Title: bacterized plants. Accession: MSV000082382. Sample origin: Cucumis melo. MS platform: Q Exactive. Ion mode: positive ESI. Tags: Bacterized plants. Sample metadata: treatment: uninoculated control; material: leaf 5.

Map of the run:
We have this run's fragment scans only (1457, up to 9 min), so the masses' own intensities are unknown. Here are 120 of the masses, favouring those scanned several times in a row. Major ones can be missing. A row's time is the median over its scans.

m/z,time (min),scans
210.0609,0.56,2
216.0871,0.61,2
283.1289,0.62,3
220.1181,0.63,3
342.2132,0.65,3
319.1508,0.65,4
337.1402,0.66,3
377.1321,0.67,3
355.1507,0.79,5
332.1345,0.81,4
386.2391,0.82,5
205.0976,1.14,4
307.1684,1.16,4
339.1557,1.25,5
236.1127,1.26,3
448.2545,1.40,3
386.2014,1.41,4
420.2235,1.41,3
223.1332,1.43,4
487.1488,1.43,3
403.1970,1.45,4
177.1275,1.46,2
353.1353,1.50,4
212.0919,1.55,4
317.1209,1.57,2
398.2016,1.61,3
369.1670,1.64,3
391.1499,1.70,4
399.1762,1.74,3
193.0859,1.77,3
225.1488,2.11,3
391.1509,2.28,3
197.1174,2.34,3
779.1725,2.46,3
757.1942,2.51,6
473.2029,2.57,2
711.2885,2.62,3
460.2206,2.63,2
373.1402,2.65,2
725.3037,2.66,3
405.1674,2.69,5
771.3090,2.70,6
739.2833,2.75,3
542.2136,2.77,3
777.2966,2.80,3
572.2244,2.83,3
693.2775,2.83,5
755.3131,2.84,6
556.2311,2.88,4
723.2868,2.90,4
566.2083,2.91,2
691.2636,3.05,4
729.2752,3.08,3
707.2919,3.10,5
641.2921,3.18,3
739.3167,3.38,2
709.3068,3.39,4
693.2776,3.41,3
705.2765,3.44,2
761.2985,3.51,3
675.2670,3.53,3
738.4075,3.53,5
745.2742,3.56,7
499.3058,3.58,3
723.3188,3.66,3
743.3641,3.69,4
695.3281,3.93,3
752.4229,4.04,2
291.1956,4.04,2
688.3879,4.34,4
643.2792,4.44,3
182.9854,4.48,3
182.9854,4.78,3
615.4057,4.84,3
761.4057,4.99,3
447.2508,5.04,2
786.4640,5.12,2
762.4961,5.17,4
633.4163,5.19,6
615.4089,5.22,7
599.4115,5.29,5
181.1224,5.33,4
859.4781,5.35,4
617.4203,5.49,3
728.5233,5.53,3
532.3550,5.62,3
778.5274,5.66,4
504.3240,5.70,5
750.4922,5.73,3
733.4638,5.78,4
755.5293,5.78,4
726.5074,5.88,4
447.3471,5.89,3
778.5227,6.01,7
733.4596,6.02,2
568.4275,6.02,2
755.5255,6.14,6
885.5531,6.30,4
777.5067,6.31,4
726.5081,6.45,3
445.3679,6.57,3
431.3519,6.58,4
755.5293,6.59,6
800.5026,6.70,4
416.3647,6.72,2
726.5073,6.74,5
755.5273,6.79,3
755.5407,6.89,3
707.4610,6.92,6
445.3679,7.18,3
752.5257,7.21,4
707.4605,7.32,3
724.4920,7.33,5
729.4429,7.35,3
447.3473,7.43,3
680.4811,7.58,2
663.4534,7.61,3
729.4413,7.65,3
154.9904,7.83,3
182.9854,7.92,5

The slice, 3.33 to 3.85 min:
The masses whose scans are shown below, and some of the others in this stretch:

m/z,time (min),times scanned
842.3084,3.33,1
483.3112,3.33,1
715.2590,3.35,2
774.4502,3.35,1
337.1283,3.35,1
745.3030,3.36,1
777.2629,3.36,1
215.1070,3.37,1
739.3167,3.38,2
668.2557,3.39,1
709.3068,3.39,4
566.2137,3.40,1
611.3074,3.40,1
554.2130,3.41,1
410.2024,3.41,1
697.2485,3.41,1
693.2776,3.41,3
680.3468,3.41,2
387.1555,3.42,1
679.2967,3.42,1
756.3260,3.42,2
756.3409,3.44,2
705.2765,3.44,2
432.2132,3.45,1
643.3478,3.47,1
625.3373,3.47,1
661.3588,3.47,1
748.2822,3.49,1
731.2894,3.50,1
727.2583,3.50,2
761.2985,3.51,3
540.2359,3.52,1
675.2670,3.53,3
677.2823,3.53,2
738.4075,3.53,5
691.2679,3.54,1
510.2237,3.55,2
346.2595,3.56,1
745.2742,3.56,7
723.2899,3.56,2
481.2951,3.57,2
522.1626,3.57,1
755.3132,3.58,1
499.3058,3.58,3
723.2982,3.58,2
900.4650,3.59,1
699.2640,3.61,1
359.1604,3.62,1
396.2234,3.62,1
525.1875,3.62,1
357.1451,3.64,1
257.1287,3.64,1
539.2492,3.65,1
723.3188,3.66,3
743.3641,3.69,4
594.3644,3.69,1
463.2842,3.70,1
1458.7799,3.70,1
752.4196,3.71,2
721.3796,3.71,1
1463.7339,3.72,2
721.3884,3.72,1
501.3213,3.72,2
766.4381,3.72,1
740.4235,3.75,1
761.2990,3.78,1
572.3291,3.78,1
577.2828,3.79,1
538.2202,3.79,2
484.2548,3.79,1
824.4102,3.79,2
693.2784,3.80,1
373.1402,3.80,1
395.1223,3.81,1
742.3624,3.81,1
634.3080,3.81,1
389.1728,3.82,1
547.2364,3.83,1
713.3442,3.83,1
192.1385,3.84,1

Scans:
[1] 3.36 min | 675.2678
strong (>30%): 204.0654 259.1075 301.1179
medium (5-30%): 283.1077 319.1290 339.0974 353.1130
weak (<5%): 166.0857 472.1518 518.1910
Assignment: C35H39N4O10+; most likely C35H38N4O10 as [M+H]+. No structure assigned. A better scan would help confirm this.
Fragment ions:
- 166.0857 = C9H12NO2+
- 204.0654 = C11H10NO3+
- 259.1075 = C14H15N2O3+
- 283.1077 = C16H15N2O3+
- 301.1179 = C16H17N2O4+
- 319.1290 = C16H19N2O5+
- 339.0974 = C18H15N2O5+
- 353.1130 = C19H17N2O5+
- 518.1910 = C28H28N3O7+ (C7H11NO3 lost)

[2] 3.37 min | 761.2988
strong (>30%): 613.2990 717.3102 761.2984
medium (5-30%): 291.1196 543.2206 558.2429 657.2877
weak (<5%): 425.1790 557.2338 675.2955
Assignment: C36H50NaO16+; most likely C36H50O16 as [M+Na]+. No structure assigned.
Fragment ions:
- 291.1196 = C14H20NaO5+
- 425.1790 = C19H30NaO9+
- 557.2338 = C28H38NaO10+
- 558.2429 = C28H39NaO10+•
- 657.2877 = C33H46NaO12+ (C3H4O4 lost)
- 717.3102 = C35H50NaO14+ (CO2 lost)
- 761.2984 = C36H50NaO16+ precursor

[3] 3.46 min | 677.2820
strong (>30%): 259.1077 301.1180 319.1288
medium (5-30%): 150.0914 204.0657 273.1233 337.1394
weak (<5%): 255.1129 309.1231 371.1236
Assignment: Tentative composition C35H41N4O10+. A better scan would help confirm this.
Fragment ions:
- 150.0914 = C9H12NO+
- 204.0657 = C11H10NO3+
- 255.1129 = C15H15N2O2+
- 259.1077 = C14H15N2O3+
- 273.1233 = C15H17N2O3+
- 301.1180 = C16H17N2O4+
- 319.1288 = C16H19N2O5+
- 337.1394 = C16H21N2O6+

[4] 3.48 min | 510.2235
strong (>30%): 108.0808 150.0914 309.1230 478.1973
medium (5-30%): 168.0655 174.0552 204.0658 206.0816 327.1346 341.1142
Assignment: Tentative composition C27H32N3O7+.
Fragment ions:
- 108.0808 = C7H10N+
- 150.0914 = C9H12NO+
- 168.0655 = C8H10NO3+
- 174.0552 = C10H8NO2+
- 204.0658 = C11H10NO3+
- 206.0816 = C11H12NO3+
- 309.1230 = C18H17N2O3+
- 327.1346 = C18H19N2O4+ (C9H13NO3 lost)
- 341.1142 = C18H17N2O5+ (C9H15NO2 lost)
- 478.1973 = C26H28N3O6+ (CH4O lost)

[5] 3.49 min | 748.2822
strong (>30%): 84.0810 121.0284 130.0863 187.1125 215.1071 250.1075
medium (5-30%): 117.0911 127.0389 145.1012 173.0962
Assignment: Ranked ion formulas (unconfirmed): C36H46NO16+ 0.70. Assuming C36H46NO16+: peaks explained: 250.1075 C13H16NO4+, 215.1071 C14H15O2+, 187.1125 C13H15O+, 173.0962 C12H13O+, 145.1012 C11H13+, 127.0389 C6H7O3+, 121.0284 C7H5O2+, 117.0911 C6H13O2+. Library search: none.

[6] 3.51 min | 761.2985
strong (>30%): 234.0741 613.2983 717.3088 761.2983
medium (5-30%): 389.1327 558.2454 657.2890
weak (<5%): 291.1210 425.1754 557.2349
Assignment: C36H50NaO16+; most likely C36H50O16 as [M+Na]+. No structure assigned.
Fragment ions:
- 291.1210 = C14H20NaO5+
- 389.1327 = C31H17+
- 557.2349 = C28H38NaO10+
- 613.2983 = C32H46NaO10+ (C4H4O6 lost)
- 717.3088 = C35H50NaO14+ (CO2 lost)
- 761.2983 = C36H50NaO16+ precursor

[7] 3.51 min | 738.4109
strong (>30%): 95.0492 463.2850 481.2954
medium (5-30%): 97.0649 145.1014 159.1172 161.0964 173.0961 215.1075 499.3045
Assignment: Tentatively Cucurbitacin B 2-O-beta-D-glucoside, CC(=O)OC(C)(C)C=CC(=O)C(C)(O)C1C(O)CC2(C)C3CC=C4C(CC(OC5OC(CO)C(O)C(O)C5O)C(=O)C4(C)C)C3(C)C(=O)CC12C or a related isomer (C38H56O13, [M+NH4]+). Likely class: Steroids and steroid derivatives.
Fragment ions:
- 95.0492 = C6H7O+
- 97.0649 = C6H9O+
- 145.1014 = C11H13+
- 159.1172 = C12H15+
- 161.0964 = C11H13O+
- 173.0961 = C12H13O+
- 215.1075 = C14H15O2+
- 481.2954 = C30H41O5+
- 499.3045 = C30H43O6+

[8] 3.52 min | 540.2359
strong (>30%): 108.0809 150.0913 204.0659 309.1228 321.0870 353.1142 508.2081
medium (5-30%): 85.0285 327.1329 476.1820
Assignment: Neutral losses: CH4O to 508.2081. Fragments with one fitting formula: 150.0913 C9H12NO+, 108.0809 C7H10N+, 85.0285 C4H5O2+. Formula: undetermined. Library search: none.

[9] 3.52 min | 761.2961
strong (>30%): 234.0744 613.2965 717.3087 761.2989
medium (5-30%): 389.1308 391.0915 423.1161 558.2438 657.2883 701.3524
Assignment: C36H50NaO16+; most likely C36H50O16 as [M+Na]+. No structure assigned. A better scan would help confirm this.
Fragment ions:
- 558.2438 = C28H39NaO10+•
- 613.2965 = C32H46NaO10+ (C4H4O6 lost)
- 717.3087 = C35H50NaO14+ (CO2 lost)
- 761.2989 = C36H50NaO16+ precursor

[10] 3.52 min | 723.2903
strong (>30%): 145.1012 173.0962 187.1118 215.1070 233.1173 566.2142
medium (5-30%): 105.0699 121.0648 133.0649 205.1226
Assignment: Fragments with one fitting formula: 145.1012 C11H13+, 121.0648 C8H9O+, 105.0699 C8H9+. Formula: undetermined. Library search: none.

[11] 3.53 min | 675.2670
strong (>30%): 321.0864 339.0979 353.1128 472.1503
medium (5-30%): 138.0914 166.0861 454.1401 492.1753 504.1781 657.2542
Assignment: C35H39N4O10+; most likely C35H38N4O10 as [M+H]+. No structure assigned. A better scan would help confirm this.
Fragment ions:
- 138.0914 = C8H12NO+
- 166.0861 = C9H12NO2+
- 321.0864 = C18H13N2O4+
- 339.0979 = C18H15N2O5+
- 353.1128 = C19H17N2O5+
- 454.1401 = C26H20N3O5+
- 472.1503 = C26H22N3O6+
- 492.1753 = C26H26N3O7+ (C9H13NO3 lost)
- 657.2542 = C35H37N4O9+ (H2O lost)

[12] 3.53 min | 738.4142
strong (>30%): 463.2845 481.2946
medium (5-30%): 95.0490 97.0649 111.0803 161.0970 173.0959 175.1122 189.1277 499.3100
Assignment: Fragments with one fitting formula: 111.0803 C7H11O+, 97.0649 C6H9O+, 95.0490 C6H7O+. Formula: undetermined. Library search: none.

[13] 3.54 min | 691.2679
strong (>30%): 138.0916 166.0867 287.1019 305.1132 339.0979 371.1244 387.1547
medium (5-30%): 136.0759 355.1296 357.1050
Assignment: Fragments with one fitting formula: 166.0867 C9H12NO2+, 138.0916 C8H12NO+, 136.0759 C8H10NO+. Often a marker: 136.0759 (tyrosine immonium); isomers are possible. Formula: undetermined. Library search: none.

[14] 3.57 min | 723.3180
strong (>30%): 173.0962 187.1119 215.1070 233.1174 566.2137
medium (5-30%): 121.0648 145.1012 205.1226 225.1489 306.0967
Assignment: Fragments with one fitting formula: 145.1012 C11H13+, 121.0648 C8H9O+. Formula: undetermined. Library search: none.

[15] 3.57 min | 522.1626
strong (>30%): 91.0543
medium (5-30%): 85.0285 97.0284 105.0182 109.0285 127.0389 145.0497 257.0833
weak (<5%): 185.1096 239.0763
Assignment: Fragments with one fitting formula: 145.0497 C6H9O4+, 127.0389 C6H7O3+, 109.0285 C6H5O2+, 105.0182 C3H5O4+, 97.0284 C5H5O2+, 91.0543 C7H7+, 85.0285 C4H5O2+. Often a marker: 91.0543 (benzyl or tropylium); isomers are possible. Ranked ion formulas (unconfirmed): C24H28NO12+ 0.37. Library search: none.

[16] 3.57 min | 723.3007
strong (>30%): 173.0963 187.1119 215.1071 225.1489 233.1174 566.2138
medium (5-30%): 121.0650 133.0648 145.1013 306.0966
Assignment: Fragments with one fitting formula: 145.1013 C11H13+, 121.0650 C8H9O+. Formula: undetermined. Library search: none.

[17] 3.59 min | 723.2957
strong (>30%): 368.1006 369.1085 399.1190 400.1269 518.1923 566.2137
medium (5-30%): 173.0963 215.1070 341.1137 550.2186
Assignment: Formula: undetermined. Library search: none.

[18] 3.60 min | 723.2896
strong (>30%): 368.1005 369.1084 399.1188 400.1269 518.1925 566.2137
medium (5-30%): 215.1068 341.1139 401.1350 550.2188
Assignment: Formula: undetermined. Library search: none.

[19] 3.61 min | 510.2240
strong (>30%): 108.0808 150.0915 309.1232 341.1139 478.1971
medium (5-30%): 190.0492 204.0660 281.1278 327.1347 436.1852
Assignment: Tentative composition C27H32N3O7+.
Fragment ions:
- 108.0808 = C7H10N+
- 150.0915 = C9H12NO+
- 190.0492 = C10H8NO3+
- 204.0660 = C11H10NO3+
- 281.1278 = C17H17N2O2+
- 309.1232 = C18H17N2O3+
- 327.1347 = C18H19N2O4+ (C9H13NO3 lost)
- 341.1139 = C18H17N2O5+ (C9H15NO2 lost)
- 436.1852 = C24H26N3O5+ (C3H6O2 lost)
- 478.1971 = C26H28N3O6+ (CH4O lost)

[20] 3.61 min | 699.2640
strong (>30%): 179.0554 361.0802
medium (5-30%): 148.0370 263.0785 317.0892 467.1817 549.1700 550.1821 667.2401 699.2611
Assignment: Tentative composition C35H40N4NaO10+. This ion alone may not settle the call.
Fragment ions:
- 148.0370 = C6H7NNaO2+
- 179.0554 = C6H11O6+
- 361.0802 = C18H14N2NaO5+
- 667.2401 = C34H36N4NaO9+ (CH4O lost)
- 699.2611 = C35H40N4NaO10+ precursor

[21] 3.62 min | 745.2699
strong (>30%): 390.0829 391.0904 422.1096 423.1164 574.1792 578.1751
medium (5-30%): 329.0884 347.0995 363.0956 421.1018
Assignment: Tentative composition C36H42N4NaO12+. This ion alone may not settle the call.
Fragment ions:
- 329.0884 = C15H13N4O5+
- 363.0956 = C18H16N2NaO5+
- 390.0829 = C18H16NO9+
- 391.0904 = C19H16N2NaO6+
- 422.1096 = C19H20NO10+
- 574.1792 = C28H29N3NaO9+ (C8H13NO3 lost)

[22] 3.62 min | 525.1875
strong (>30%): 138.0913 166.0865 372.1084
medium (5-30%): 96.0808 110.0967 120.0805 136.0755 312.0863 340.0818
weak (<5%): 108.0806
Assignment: Tentative composition C27H29N2O9+.
Fragment ions:
- 96.0808 = C6H10N+
- 108.0806 = C7H10N+
- 110.0967 = C7H12N+
- 120.0805 = C8H10N+
- 136.0755 = C8H10NO+
- 138.0913 = C8H12NO+
- 166.0865 = C9H12NO2+
- 312.0863 = C17H14NO5+
- 340.0818 = C18H14NO6+ (C9H15NO3 lost)
- 372.1084 = C19H18NO7+ (C8H11NO2 lost)

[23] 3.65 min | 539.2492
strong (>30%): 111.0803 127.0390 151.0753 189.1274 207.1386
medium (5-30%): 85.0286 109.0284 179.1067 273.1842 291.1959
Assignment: Ranked ion formulas (unconfirmed): C27H39O11+ 0.84. The first would be C27H38O11 as [M+H]+. Assuming C27H39O11+: peaks explained: 291.1959 C18H27O3+, 273.1842 C18H25O2+, 207.1386 C13H19O2+, 189.1274 C13H17O+, 179.1067 C11H15O2+, 151.0753 C9H11O2+, 127.0390 C6H7O3+, 111.0803 C7H11O+, 109.0284 C6H5O2+, 85.0286 C4H5O2+. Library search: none.

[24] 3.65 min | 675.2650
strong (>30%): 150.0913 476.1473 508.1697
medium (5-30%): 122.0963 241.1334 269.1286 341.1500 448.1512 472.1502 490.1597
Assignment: Fragments with one fitting formula: 150.0913 C9H12NO+, 122.0963 C8H12N+. Formula: undetermined. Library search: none.

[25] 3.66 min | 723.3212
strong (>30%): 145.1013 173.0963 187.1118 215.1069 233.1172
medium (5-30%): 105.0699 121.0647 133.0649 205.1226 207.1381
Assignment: Fragments with one fitting formula: 145.1013 C11H13+, 121.0647 C8H9O+, 105.0699 C8H9+. Ranked ion formulas (unconfirmed): C36H51O15+ 0.37; C34H52NaO15+ 0.09. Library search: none.

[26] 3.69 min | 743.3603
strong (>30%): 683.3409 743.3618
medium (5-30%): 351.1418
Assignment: [M+Na]+ of C38H56O13; probably Cucurbitacin B 2-O-beta-D-glucoside, CC(=O)OC(C)(C)C=CC(=O)C(C)(O)C1C(O)CC2(C)C3CC=C4C(CC(OC5OC(CO)C(O)C(O)C5O)C(=O)C4(C)C)C3(C)C(=O)CC12C or a near isomer. Likely class: Steroids and steroid derivatives.
Chance of each structure for C38H56O13 [M+Na]+:
- Cucurbitacin B 2-O-beta-D-glucoside, CC(=O)OC(C)(C)C=CC(=O)C(C)(O)C1C(O)CC2(C)C3CC=C4C(CC(OC5OC(CO)C(O)C(O)C5O)C(=O)C4(C)C)C3(C)C(=O)CC12C (0.49)
- CC(=O)OC(C)(C)C=CC(=O)C(C)(O)C1C(OC2OC(CO)C(O)C(O)C2O)CC2(C)C3CC=C4C(CC(O)C(=O)C4(C)C)C3(C)C(=O)CC12C (0.05)
- CC(=O)OC(C)(C)C=CC(=O)C(C)(O)C1C(O)CC2(C)C3CC=C4C(CC5OC6OC(CO)C(O)C(O)C6OC5(O)C4(C)C)C3(C)C(=O)CC12C (0.05)
- something else (0.41)
Fragment ions:
- 351.1418 = C16H24NaO7+
- 683.3409 = C36H52NaO11+ (C2H4O2 lost)
- 743.3618 = C38H56NaO13+ precursor

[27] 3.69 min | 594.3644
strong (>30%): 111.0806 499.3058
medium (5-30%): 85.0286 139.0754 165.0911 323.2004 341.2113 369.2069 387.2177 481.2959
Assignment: Tentatively CC(=O)OC(C)(C)C=CC(=O)C(C)(O)C1C(O)CC2(C)C3C(O)C=C4C(CC(O)C(O)C4(C)C)C3(C)C(=O)CC12C or a related isomer (C32H48O9, [M+NH4]+).
Chance of each structure for C32H48O9 [M+NH4]+:
- CC(=O)OC(C)(C)C=CC(=O)C(C)(O)C1C(O)CC2(C)C3C(O)C=C4C(CC(O)C(O)C4(C)C)C3(C)C(=O)CC12C (0.34)
- CC(=O)OC1C(C(C)(O)C(=O)C=CC(C)(C)O)C2(C)CC(=O)C3(C)C4CC(O)C(O)C(C)(C)C4=CCC3C2(C)C1O (0.05)
- CC(=O)OC(C)(C)C=CC(=O)C(C)(O)C1C(O)CC2(C)C3CC=C(C(C)C)C(CC(=O)CO)C3(CO)C(=O)CC12C (0.04)
- CC(=O)OC1C(O)C(C(C)(O)C(=O)C=CC(C)(C)O)C2(C)CC(=O)C3(C)C4CC(O)C(O)C(C)(C)C4=CCC3C12C (0.04)
- something else (0.53)
Fragment ions:
- 85.0286 = C4H5O2+
- 111.0806 = C7H11O+
- 139.0754 = C8H11O2+
- 165.0911 = C10H13O2+
- 323.2004 = C22H27O2+
- 341.2113 = C22H29O3+
- 387.2177 = C23H31O5+
- 481.2959 = C30H41O5+
- 499.3058 = C30H43O6+

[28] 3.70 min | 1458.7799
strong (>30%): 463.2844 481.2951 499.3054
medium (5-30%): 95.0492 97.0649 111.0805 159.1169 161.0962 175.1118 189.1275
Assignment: Tentatively Cucurbitacin B 2-O-beta-D-glucoside, CC(=O)OC(C)(C)C=CC(=O)C(C)(O)C1C(O)CC2(C)C3CC=C4C(CC(OC5OC(CO)C(O)C(O)C5O)C(=O)C4(C)C)C3(C)C(=O)CC12C or a related isomer (C38H56O13, [2M+NH4]+). Likely class: Steroids and steroid derivatives. This ion alone may not settle the call.
Fragment ions:
- 95.0492 = C6H7O+
- 97.0649 = C6H9O+
- 111.0805 = C7H11O+
- 159.1169 = C12H15+
- 161.0962 = C11H13O+
- 175.1118 = C12H15O+
- 189.1275 = C13H17O+
- 463.2844 = C30H39O4+
- 481.2951 = C30H41O5+
- 499.3054 = C30H43O6+

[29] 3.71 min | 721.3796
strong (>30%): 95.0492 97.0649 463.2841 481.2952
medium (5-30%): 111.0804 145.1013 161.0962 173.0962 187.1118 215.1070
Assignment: Comes out with scan 26, and the two masses fit one molecule, C38H56O13, as [M+Na]+ there and [M+H]+ here. Putatively Cucurbitacin B 2-O-beta-D-glucoside (C38H56O13, [M+H]+): C1=C2C(CC(OC3OC(CO)C(O)C(O)C3O)C(=O)C2(C)C)C2(C)C(=O)CC3(C)C(C(C)(O)C(=O)C=CC(C)(C)OC(C)=O)C(O)CC3(C)C2C1 A positional isomer or stereoisomer could give the same spectrum. Class: Lipids and lipid-like molecules > Steroids and steroid derivatives.
Fragment ions:
- 95.0492 = C6H7O+
- 97.0649 = C6H9O+
- 111.0804 = C7H11O+
- 145.1013 = C11H13+
- 161.0962 = C11H13O+
- 173.0962 = C12H13O+
- 187.1118 = C13H15O+
- 463.2841 = C30H39O4+
- 481.2952 = C30H41O5+

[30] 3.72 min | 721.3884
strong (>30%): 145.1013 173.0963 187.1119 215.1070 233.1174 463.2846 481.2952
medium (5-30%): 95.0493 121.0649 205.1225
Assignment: Fragments with one fitting formula: 145.1013 C11H13+, 121.0649 C8H9O+, 95.0493 C6H7O+. Ranked ion formulas (unconfirmed): C42H58O8P+ 0.08. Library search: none.

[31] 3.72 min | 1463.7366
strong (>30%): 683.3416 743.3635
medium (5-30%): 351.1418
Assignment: Comes out with scan 26, and together they fit one molecule, C38H56O13, as [M+Na]+ there and [2M+Na]+ here. The ion is then C76H112NaO26+.

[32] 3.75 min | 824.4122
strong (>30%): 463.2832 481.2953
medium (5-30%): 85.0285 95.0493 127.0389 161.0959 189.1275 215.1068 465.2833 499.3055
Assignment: Fragments with one fitting formula: 127.0389 C6H7O3+, 95.0493 C6H7O+, 85.0285 C4H5O2+. Formula: undetermined. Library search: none.

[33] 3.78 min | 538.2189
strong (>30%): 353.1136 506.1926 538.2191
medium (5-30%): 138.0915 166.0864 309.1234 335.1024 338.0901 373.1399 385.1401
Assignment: C28H32N3O8+; most likely C28H31N3O8 as [M+H]+. No structure assigned. Likely class: Tetrapyrroles and derivatives.
Fragment ions:
- 138.0915 = C8H12NO+
- 166.0864 = C9H12NO2+
- 309.1234 = C18H17N2O3+
- 335.1024 = C19H15N2O4+
- 338.0901 = C18H14N2O5+•
- 353.1136 = C19H17N2O5+ (C9H15NO3 lost)
- 373.1399 = C19H21N2O6+ (C9H11NO2 lost)
- 385.1401 = C20H21N2O6+ (C8H11NO2 lost)
- 506.1926 = C27H28N3O7+ (CH4O lost)
- 538.2191 = C28H32N3O8+ precursor

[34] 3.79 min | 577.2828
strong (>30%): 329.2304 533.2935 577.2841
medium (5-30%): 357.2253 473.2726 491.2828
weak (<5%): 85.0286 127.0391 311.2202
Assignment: C25H46NaO13+; most likely C25H46O13 as [M+Na]+. No structure assigned.
Fragment ions:
- 329.2304 = C16H34NaO5+
- 357.2253 = C17H34NaO6+
- 473.2726 = C22H42NaO9+ (C3H4O4 lost)
- 491.2828 = C22H44NaO10+ (C3H2O3 lost)
- 533.2935 = C24H46NaO11+ (CO2 lost)
- 577.2841 = C25H46NaO13+ precursor

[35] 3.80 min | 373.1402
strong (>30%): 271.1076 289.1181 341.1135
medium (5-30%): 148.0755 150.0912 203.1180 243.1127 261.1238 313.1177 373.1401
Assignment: C19H21N2O6+; most likely C19H20N2O6 as [M+H]+. No structure assigned.
Fragment ions:
- 148.0755 = C9H10NO+
- 150.0912 = C9H12NO+
- 203.1180 = C12H15N2O+ (C7H6O5 lost)
- 243.1127 = C14H15N2O2+ (C5H6O4 lost)
- 261.1238 = C14H17N2O3+ (C5H4O3 lost)
- 271.1076 = C15H15N2O3+ (C4H6O3 lost)
- 289.1181 = C15H17N2O4+ (C4H4O2 lost)
- 313.1177 = C17H17N2O4+ (C2H4O2 lost)
- 341.1135 = C18H17N2O5+ (CH4O lost)
- 373.1401 = C19H21N2O6+ precursor

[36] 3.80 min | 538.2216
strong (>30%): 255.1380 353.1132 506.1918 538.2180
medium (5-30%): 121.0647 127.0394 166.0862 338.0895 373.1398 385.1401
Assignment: Fragments with one fitting formula: 127.0394 C6H7O3+, 121.0647 C8H9O+. Formula: undetermined. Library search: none.

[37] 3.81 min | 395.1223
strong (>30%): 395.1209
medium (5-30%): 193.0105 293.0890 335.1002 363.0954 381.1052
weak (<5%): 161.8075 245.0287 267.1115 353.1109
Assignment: Elutes with scan 35, and the two masses fit one molecule, C19H20N2O6, as [M+H]+ there and [M+Na]+ here. So this ion is probably C19H20N2NaO6+.
Fragment ions:
- 193.0105 = C7H6NaO5+
- 245.0287 = C10H8NNaO5+•
- 267.1115 = C14H16N2NaO2+ (C5H4O4 lost)
- 293.0890 = C15H14N2NaO3+ (C4H6O3 lost)
- 335.1002 = C17H16N2NaO4+ (C2H4O2 lost)
- 353.1109 = C17H18N2NaO5+ (C2H2O lost)
- 363.0954 = C18H16N2NaO5+ (CH4O lost)
- 381.1052 = C18H18N2NaO6+ (CH2 lost)
- 395.1209 = C19H20N2NaO6+ precursor

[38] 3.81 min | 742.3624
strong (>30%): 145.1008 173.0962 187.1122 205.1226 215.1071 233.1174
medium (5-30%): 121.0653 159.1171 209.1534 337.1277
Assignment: Tentative composition C36H56NO15+. A better scan would help confirm this.
Fragment ions:
- 121.0653 = C8H9O+
- 145.1008 = C11H13+
- 159.1171 = C12H15+
- 173.0962 = C12H13O+
- 187.1122 = C13H15O+
- 205.1226 = C13H17O2+
- 209.1534 = C13H21O2+
- 215.1071 = C14H15O2+
- 233.1174 = C14H17O3+
- 337.1277 = C17H21O7+

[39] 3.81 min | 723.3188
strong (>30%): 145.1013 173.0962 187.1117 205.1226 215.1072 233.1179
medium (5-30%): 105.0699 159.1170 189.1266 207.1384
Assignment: Fragments with one fitting formula: 159.1170 C12H15+, 145.1013 C11H13+, 105.0699 C8H9+. Formula: undetermined. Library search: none.

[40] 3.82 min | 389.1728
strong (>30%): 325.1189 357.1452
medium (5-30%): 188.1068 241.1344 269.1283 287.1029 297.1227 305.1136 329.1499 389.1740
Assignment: Tentative composition C20H25N2O6+.
Fragment ions:
- 188.1068 = C12H14NO+
- 241.1344 = C15H17N2O+ (C5H8O5 lost)
- 269.1283 = C16H17N2O2+ (C4H8O4 lost)
- 287.1029 = C15H15N2O4+ (C5H10O2 lost)
- 297.1227 = C17H17N2O3+ (C3H8O3 lost)
- 305.1136 = C15H17N2O5+ (C5H8O lost)
- 325.1189 = C18H17N2O4+
- 329.1499 = C18H21N2O4+ (C2H4O2 lost)
- 357.1452 = C19H21N2O5+ (CH4O lost)
- 389.1740 = C20H25N2O6+ precursor

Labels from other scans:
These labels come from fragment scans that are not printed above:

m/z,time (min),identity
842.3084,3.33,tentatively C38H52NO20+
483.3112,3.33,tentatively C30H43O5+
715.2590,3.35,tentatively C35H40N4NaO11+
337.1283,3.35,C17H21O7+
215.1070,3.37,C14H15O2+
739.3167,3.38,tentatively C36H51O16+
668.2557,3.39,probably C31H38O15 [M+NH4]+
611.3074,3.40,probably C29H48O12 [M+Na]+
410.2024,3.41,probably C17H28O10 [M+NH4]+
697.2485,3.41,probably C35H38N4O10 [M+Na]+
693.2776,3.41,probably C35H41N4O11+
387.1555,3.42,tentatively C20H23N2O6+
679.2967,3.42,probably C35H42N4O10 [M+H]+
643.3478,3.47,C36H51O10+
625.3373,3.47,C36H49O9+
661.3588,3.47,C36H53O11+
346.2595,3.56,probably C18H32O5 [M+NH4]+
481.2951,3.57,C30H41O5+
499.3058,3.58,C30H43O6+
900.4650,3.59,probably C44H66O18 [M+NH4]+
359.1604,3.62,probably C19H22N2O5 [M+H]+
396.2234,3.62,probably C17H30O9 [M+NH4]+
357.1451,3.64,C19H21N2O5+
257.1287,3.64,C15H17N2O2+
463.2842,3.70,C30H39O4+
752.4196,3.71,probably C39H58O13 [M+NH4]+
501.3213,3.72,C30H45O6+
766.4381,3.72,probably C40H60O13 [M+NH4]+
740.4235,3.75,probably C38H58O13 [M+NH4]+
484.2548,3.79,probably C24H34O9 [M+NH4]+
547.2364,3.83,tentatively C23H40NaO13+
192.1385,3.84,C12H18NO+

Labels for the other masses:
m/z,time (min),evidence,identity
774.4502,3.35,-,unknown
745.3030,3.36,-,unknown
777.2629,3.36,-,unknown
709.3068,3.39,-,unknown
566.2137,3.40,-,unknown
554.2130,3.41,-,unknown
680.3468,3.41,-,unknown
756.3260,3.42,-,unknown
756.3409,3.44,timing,probably [M+NH4]+ of the molecule that gives 761.2985 (C36H50O16)
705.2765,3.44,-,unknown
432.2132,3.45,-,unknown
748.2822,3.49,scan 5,unknown
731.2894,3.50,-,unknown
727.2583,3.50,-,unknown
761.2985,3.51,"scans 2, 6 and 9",probably C36H50O16 [M+Na]+
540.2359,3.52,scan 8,unknown
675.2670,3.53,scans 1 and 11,probably C35H38N4O10 [M+H]+
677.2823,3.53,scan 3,tentatively C35H41N4O10+
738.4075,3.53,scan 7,"tentatively Cucurbitacin B 2-O-beta-D-glucoside or an isomer, C38H56O13 [M+NH4]+"
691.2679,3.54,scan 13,unknown
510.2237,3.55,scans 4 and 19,tentatively C27H32N3O7+
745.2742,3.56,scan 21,tentatively C36H42N4NaO12+
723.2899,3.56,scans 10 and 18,unknown
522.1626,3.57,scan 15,unknown
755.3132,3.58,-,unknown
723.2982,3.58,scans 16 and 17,unknown
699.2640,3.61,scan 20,tentatively C35H40N4NaO10+
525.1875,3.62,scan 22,tentatively C27H29N2O9+
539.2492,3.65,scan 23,unknown
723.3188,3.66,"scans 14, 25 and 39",unknown
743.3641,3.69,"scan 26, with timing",probably [M+Na]+ of the molecule that gives 721.3796 (putatively Cucurbitacin B 2-O-beta-D-glucoside or an isomer)
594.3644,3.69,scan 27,"tentatively CC(=O)OC(C)(C)C=CC(=O)C(C)(O)C1C(O)CC2(C)C3C(O)C=C4C(CC(O)C(O)C4(C)C)C3(C)C(=O)CC12C or an isomer, C32H48O9 [M+NH4]+"
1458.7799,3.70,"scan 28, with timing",probably [2M+NH4]+ of the molecule that gives 721.3796 (putatively Cucurbitacin B 2-O-beta-D-glucoside or an isomer)
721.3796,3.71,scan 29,"putatively Cucurbitacin B 2-O-beta-D-glucoside or an isomer, C38H56O13 [M+H]+"
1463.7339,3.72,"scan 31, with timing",probably [2M+Na]+ of the molecule that gives 721.3796 (putatively Cucurbitacin B 2-O-beta-D-glucoside or an isomer)
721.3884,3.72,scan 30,unknown
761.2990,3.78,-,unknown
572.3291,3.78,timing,probably [M+NH4]+ of the molecule that gives 577.2828 (C25H46O13)
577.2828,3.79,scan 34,probably C25H46O13 [M+Na]+
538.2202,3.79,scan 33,probably C28H31N3O8 [M+H]+
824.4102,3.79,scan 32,unknown
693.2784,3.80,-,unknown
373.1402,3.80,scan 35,probably C19H20N2O6 [M+H]+
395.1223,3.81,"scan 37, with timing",probably [M+Na]+ of the molecule that gives 373.1402 (C19H20N2O6)
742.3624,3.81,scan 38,tentatively C36H56NO15+
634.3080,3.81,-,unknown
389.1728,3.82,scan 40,tentatively C20H25N2O6+
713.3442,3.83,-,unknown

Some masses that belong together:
- At 3.51 min, 2 masses probably come from one molecule, C36H50O16: 761.2985 [M+Na]+ and 756.3409 [M+NH4]+.
- At 3.71 min, 4 masses probably come from one molecule, putatively Cucurbitacin B 2-O-beta-D-glucoside or an isomer (C38H56O13): 721.3796 [M+H]+, 743.3641 [M+Na]+, 1463.7339 [2M+Na]+ and 1458.7799 [2M+NH4]+.
- At 3.79 min, 2 masses probably come from one molecule, C25H46O13: 577.2828 [M+Na]+ and 572.3291 [M+NH4]+.
- At 3.80 min, 2 masses probably come from one molecule, C19H20N2O6: 373.1402 [M+H]+ and 395.1223 [M+Na]+.